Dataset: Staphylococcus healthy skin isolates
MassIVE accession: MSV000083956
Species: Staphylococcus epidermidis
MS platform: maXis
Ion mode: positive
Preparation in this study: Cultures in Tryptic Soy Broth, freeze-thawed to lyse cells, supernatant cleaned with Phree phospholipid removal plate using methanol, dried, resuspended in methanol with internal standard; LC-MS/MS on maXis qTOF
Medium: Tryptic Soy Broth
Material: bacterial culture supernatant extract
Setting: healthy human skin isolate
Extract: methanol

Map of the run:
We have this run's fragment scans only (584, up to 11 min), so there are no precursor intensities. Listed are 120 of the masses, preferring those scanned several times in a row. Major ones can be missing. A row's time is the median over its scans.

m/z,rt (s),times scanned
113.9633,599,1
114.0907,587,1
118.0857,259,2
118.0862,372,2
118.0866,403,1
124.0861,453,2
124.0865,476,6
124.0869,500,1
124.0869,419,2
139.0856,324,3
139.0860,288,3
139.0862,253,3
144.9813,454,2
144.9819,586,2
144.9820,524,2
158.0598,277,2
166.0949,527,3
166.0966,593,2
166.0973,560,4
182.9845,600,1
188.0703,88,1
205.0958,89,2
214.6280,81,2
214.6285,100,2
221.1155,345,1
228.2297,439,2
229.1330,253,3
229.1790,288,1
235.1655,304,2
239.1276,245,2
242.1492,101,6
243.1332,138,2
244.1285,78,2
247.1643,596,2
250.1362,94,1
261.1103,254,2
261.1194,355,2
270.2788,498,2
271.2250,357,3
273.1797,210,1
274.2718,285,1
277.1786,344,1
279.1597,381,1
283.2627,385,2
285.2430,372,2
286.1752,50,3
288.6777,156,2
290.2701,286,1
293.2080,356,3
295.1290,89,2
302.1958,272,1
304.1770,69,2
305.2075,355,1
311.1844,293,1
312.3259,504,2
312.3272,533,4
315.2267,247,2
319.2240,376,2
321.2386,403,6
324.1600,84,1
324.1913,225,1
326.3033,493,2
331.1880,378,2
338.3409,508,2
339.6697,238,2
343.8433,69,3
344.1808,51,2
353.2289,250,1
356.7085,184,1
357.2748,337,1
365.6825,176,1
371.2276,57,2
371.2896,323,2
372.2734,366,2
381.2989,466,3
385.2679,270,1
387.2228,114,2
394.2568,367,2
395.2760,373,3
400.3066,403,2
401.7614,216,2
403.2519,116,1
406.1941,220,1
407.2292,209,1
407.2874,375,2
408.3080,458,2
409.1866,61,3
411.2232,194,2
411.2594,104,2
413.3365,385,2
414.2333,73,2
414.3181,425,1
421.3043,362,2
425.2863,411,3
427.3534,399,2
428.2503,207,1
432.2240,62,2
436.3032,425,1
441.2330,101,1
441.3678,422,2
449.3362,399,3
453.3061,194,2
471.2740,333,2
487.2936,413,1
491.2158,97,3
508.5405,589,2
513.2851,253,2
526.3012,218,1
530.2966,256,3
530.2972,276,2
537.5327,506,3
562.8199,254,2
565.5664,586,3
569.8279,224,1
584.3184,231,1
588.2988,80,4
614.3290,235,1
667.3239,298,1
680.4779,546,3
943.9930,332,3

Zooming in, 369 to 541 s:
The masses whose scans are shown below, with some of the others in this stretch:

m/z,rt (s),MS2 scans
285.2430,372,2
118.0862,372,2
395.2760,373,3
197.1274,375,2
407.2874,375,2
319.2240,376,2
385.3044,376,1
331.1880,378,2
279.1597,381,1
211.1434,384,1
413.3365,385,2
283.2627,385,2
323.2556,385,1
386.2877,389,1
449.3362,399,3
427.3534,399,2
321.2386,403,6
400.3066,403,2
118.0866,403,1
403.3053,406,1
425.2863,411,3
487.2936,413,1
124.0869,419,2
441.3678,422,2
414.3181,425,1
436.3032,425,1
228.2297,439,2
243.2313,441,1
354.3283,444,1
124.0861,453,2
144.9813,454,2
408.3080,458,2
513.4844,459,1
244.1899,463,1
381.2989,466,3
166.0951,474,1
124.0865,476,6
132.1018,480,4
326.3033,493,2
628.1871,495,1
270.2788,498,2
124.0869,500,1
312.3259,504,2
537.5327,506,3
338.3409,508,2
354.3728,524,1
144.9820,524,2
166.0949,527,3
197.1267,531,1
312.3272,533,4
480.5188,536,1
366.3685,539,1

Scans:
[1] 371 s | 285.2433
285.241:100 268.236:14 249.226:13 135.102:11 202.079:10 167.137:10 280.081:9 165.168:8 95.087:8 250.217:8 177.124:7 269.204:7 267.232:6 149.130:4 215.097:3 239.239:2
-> Ion formula probably C17H33O3+. A better scan would help confirm this.

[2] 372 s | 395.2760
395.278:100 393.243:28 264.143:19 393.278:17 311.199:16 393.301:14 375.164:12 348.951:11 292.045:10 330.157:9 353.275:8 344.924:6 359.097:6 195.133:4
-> Ion formula probably C21H40NaO5+. This ion alone may not settle the call.

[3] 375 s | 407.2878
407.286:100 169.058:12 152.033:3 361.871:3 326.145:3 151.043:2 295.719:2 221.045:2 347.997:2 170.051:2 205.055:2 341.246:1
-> [M+Na]+ of C21H40N2O4; a weak lead is Gln-C16:0, CCCCCCCCCCCCCCCC(=O)NC(CCC(N)=O)C(=O)O or something close to it.

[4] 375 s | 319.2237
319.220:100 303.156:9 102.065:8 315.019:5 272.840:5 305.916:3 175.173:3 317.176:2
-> Ion formula probably C18H32NaO3+. This ion alone may not settle the call.

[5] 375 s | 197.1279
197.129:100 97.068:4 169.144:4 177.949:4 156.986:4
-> Ion formula probably C10H17N2O2+. A better scan would help confirm this.

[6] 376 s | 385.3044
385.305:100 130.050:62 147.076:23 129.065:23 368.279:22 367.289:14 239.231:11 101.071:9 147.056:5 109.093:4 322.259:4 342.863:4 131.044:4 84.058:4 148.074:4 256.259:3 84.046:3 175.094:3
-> Comes out with scan 3, and together they fit one molecule, C21H40N2O4, as [M+Na]+ there and [M+H]+ here. Likely Gln-C16:0, CCCCCCCCCCCCCCCC(=O)NC(CCC(N)=O)C(=O)O or a close isomer (C21H40N2O4, [M+H]+). (p = 0.74). Class: Carboxylic acids and derivatives.
Candidates for C21H40N2O4 [M+H]+, with the chance of each:
Gln-C16:0, CCCCCCCCCCCCCCCC(=O)NC(CCC(N)=O)C(=O)O 0.43
not listed 0.57
Peaks:
101.071 = C4H9N2O+
129.065 = C5H9N2O2+
130.050 = C5H8NO3+
131.044 = C4H7N2O3+
147.056 = C8H7N2O+
147.076 = C5H11N2O3+
148.074 = C9H10NO+
175.094 = C8H15O4+
368.279 = C21H38NO4+ loss of NH3
385.305 = C21H41N2O4+ (precursor)

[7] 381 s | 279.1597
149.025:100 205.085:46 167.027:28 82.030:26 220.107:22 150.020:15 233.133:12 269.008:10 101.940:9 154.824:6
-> Ion formula probably C16H23O4+. Much of the strong signal is not assigned to this ion.

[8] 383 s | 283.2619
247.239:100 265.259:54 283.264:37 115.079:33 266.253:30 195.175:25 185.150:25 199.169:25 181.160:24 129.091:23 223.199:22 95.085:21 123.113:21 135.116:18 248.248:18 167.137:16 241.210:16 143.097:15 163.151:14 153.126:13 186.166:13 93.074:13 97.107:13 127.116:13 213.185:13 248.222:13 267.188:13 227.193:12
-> Ion formula C18H35O2+; adduct and structure open. Much of the strong signal is not assigned to this ion.

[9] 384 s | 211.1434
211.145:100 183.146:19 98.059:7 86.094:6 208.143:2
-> Likely formula C11H18N2O2 ([M+H]+, ion C11H19N2O2+).

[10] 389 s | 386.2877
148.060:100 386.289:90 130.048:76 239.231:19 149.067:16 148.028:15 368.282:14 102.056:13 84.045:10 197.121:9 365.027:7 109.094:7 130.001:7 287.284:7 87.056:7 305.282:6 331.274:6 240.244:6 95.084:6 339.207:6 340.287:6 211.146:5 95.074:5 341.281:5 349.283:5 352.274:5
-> Likely N-Palmitoyl glutamic acid, CCCCCCCCCCCCCCCC(=O)NC(CCC(=O)O)C(=O)O or a close isomer (C21H39NO5, [M+H]+). (p = 0.85). Class: Carboxylic acids and derivatives.
Peaks:
84.045 = C4H6NO+
95.084 = C7H11+
102.056 = C4H8NO2+
130.048 = C5H8NO3+
148.060 = C5H10NO4+
211.146 = C16H19+
340.287 = C20H38NO3+ loss of CH2O2
368.282 = C21H38NO4+ loss of H2O
386.289 = C21H40NO5+ (precursor)

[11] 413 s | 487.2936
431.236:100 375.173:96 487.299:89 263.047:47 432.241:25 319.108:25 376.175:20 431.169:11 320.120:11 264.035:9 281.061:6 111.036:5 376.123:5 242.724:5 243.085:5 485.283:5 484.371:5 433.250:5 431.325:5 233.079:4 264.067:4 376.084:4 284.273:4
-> Tentatively CC(C)(C)c1cc2c(c(C(C)(C)C)c1)OP(=O)(O)Oc1c(cc(C(C)(C)C)cc1C(C)(C)C)C2 (C29H43O4P, [M+H]+). (p = 0.54). Class: Organic phosphoric acids and derivatives.
Candidates for C29H43O4P [M+H]+, with the chance of each:
CC(C)(C)c1cc2c(c(C(C)(C)C)c1)OP(=O)(O)Oc1c(cc(C(C)(C)C)cc1C(C)(C)C)C2 0.54
COP1(=O)Oc2c(cc(C(C)(C)C)cc2C(C)(C)C)-c2cc(C(C)(C)C)cc(C(C)(C)C)c2O1 0.03
CC(C)(C)c1cc(C(C)(C)C)c2cc1Cc1cc(c(C(C)(C)C)cc1C(C)(C)C)OP(=O)(O)O2 0.03
not listed 0.40
Peaks:
319.108 = C17H20O4P+
375.173 = C21H28O4P+
431.236 = C25H36O4P+ loss of C4H8
433.250 = C25H38O4P+ loss of C4H6
487.299 = C29H44O4P+ (precursor)

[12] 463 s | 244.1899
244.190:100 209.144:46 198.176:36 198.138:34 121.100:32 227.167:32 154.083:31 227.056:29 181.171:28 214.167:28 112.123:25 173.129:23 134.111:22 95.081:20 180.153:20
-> Ion formula C13H26NO3+; adduct and structure open. A better scan would help confirm this. Much of the strong signal is not assigned to this ion.

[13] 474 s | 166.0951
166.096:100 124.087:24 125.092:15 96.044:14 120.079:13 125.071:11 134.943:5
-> Ion formula probably C8H12N3O+. A better scan would help confirm this. (p = 0.55).
Peaks:
96.044 = C5H6NO+ loss of C3H6N2
124.087 = C6H10N3+ loss of C2H2O
125.071 = C6H9N2O+ loss of C2H3N
166.096 = C8H12N3O+ (precursor)

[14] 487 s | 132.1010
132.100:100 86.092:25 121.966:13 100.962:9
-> Ion formula C6H14NO2+; adduct and structure open.

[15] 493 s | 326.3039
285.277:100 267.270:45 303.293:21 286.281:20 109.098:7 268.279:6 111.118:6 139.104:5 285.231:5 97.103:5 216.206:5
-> Ion formula C20H40NO2+; adduct and structure open. A better scan would help confirm this. (p = 0.96).
Peaks:
111.118 = C8H15+
267.270 = C18H35O+ loss of C2H5NO
285.277 = C18H37O2+ loss of C2H3N

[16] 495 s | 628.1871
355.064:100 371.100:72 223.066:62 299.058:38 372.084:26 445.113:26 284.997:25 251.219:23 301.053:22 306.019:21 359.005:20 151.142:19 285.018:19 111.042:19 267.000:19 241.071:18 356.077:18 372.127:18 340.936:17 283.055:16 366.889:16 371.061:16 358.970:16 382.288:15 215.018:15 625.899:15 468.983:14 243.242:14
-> Ion formula probably C27H34NO16+. (p = 0.57).
Peaks:
111.042 = C6H7O2+
215.018 = C8H7O7+
241.071 = C11H13O6+
267.000 = C7H7O11+
299.058 = C9H15O11+
301.053 = C12H13O9+
355.064 = C15H15O10+
356.077 = C18H14NO7+
359.005 = C9H11O15+
371.061 = C15H15O11+
372.127 = C16H22NO9+
445.113 = C22H21O10+

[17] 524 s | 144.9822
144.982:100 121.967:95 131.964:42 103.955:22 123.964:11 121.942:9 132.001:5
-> Ion formula probably C5H2N2NaS+. A better scan would help confirm this. Much of the strong signal is not assigned to this ion.

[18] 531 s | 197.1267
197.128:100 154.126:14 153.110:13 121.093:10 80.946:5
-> Ion formula probably C10H17N2O2+. A better scan would help confirm this.

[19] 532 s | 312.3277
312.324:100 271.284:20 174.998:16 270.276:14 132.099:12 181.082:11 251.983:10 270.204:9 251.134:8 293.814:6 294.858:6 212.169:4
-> Ion formula probably C20H42NO+. A better scan would help confirm this.

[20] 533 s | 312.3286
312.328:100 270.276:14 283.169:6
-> Ion formula probably C20H42NO+. A better scan would help confirm this. (p = 0.87).
Candidates for C20H41NO [M+H]+, with the chance of each:
N-propan-2-ylheptadecanamide, CCCCCCCCCCCCCCCCC(=O)NC(C)C 0.06
N-propylheptadecanamide, CCCCCCCCCCCCCCCCC(=O)NCCC 0.04
not listed 0.90
Peaks:
270.276 = C17H36NO+ loss of C3H6
312.328 = C20H42NO+ (precursor)

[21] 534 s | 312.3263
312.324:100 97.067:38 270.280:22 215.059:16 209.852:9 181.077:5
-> Ion formula probably C20H42NO+. A better scan would help confirm this. (p = 0.86).
Candidates for C20H41NO [M+H]+, with the chance of each:
N-propan-2-ylheptadecanamide, CCCCCCCCCCCCCCCCC(=O)NC(C)C 0.06
N-propylheptadecanamide, CCCCCCCCCCCCCCCCC(=O)NCCC 0.04
not listed 0.90
Peaks:
97.067 = C6H9O+
270.280 = C17H36NO+ loss of C3H6
312.324 = C20H42NO+ (precursor)

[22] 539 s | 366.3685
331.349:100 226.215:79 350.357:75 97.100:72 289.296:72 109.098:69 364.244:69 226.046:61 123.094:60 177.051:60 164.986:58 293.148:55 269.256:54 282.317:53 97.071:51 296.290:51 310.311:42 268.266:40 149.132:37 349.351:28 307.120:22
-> Ion formula probably C24H48NO+. A better scan would help confirm this.

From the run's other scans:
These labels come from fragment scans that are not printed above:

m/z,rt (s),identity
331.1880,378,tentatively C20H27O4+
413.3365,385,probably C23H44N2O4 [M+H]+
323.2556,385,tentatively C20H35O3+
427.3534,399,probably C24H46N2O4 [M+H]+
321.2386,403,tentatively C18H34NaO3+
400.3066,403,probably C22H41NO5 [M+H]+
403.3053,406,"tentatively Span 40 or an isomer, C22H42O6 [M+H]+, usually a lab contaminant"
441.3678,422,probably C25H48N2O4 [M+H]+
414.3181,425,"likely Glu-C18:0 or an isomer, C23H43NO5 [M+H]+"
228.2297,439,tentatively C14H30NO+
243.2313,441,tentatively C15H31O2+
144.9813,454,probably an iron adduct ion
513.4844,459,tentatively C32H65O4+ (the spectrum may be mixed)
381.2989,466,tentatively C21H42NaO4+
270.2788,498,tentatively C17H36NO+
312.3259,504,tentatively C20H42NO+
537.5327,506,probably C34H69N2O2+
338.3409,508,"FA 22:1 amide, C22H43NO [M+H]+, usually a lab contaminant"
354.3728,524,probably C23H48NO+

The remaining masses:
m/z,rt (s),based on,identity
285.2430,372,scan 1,tentatively C17H33O3+
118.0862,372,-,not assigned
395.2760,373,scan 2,tentatively C21H40NaO5+
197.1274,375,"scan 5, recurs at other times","tentatively C10H17N2O2+ (perhaps background, or a peak's tail)"
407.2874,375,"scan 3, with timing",probably [M+Na]+ of the molecule that gives 385.3044 (likely Gln-C16:0 or an isomer)
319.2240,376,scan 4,tentatively C18H32NaO3+
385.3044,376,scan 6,"likely Gln-C16:0 or an isomer, C21H40N2O4 [M+H]+"
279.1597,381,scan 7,tentatively C16H23O4+ (the spectrum may be mixed)
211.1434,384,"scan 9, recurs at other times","probably C11H18N2O2 [M+H]+ (perhaps background, or a peak's tail)"
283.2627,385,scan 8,probably C18H35O2+ (the spectrum may be mixed)
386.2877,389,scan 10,"likely N-Palmitoyl glutamic acid or an isomer, C21H39NO5 [M+H]+"
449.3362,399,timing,probably [M+Na]+ of the molecule that gives 427.3534 (C24H46N2O4)
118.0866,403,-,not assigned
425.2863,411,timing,"probably [M+Na]+ of the molecule that gives 403.3053 (tentatively Span 40 or an isomer), usually a lab contaminant"
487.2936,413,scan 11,"tentatively CC(C)(C)c1cc2c(c(C(C)(C)C)c1)OP(=O)(O)Oc1c(cc(C(C)(C)C)cc1C(C)(C)C)C2, C29H43O4P [M+H]+, usually a lab contaminant"
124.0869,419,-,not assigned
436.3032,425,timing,probably [M+Na]+ of the molecule that gives 414.3181 (likely Glu-C18:0 or an isomer)
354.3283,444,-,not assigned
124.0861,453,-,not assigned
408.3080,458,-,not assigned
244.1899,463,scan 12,probably C13H26NO3+ (the spectrum may be mixed)
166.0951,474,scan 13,tentatively C8H12N3O+
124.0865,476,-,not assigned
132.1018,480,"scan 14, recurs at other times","probably C6H14NO2+ (perhaps background, or a peak's tail)"
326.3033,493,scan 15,probably C20H40NO2+
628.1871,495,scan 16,tentatively C27H34NO16+
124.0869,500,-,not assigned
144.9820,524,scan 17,tentatively C5H2N2NaS+ (the spectrum may be mixed)
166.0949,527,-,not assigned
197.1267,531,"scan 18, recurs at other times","tentatively C10H17N2O2+ (perhaps background, or a peak's tail)"
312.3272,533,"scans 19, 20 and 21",tentatively C20H42NO+
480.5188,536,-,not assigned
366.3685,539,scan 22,tentatively C24H48NO+

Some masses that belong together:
- At 376 s, 2 masses probably come from one molecule, likely Gln-C16:0 or an isomer (C21H40N2O4): 385.3044 [M+H]+ and 407.2874 [M+Na]+.
- At 399 s, 2 masses probably come from one molecule, C24H46N2O4: 427.3534 [M+H]+ and 449.3362 [M+Na]+.
- At 406 s, 2 masses probably come from one molecule, tentatively Span 40 or an isomer (C22H42O6), usually a lab contaminant: 403.3053 [M+H]+ and 425.2863 [M+Na]+.
- At 425 s, 2 masses probably come from one molecule, likely Glu-C18:0 or an isomer (C23H43NO5): 414.3181 [M+H]+ and 436.3032 [M+Na]+.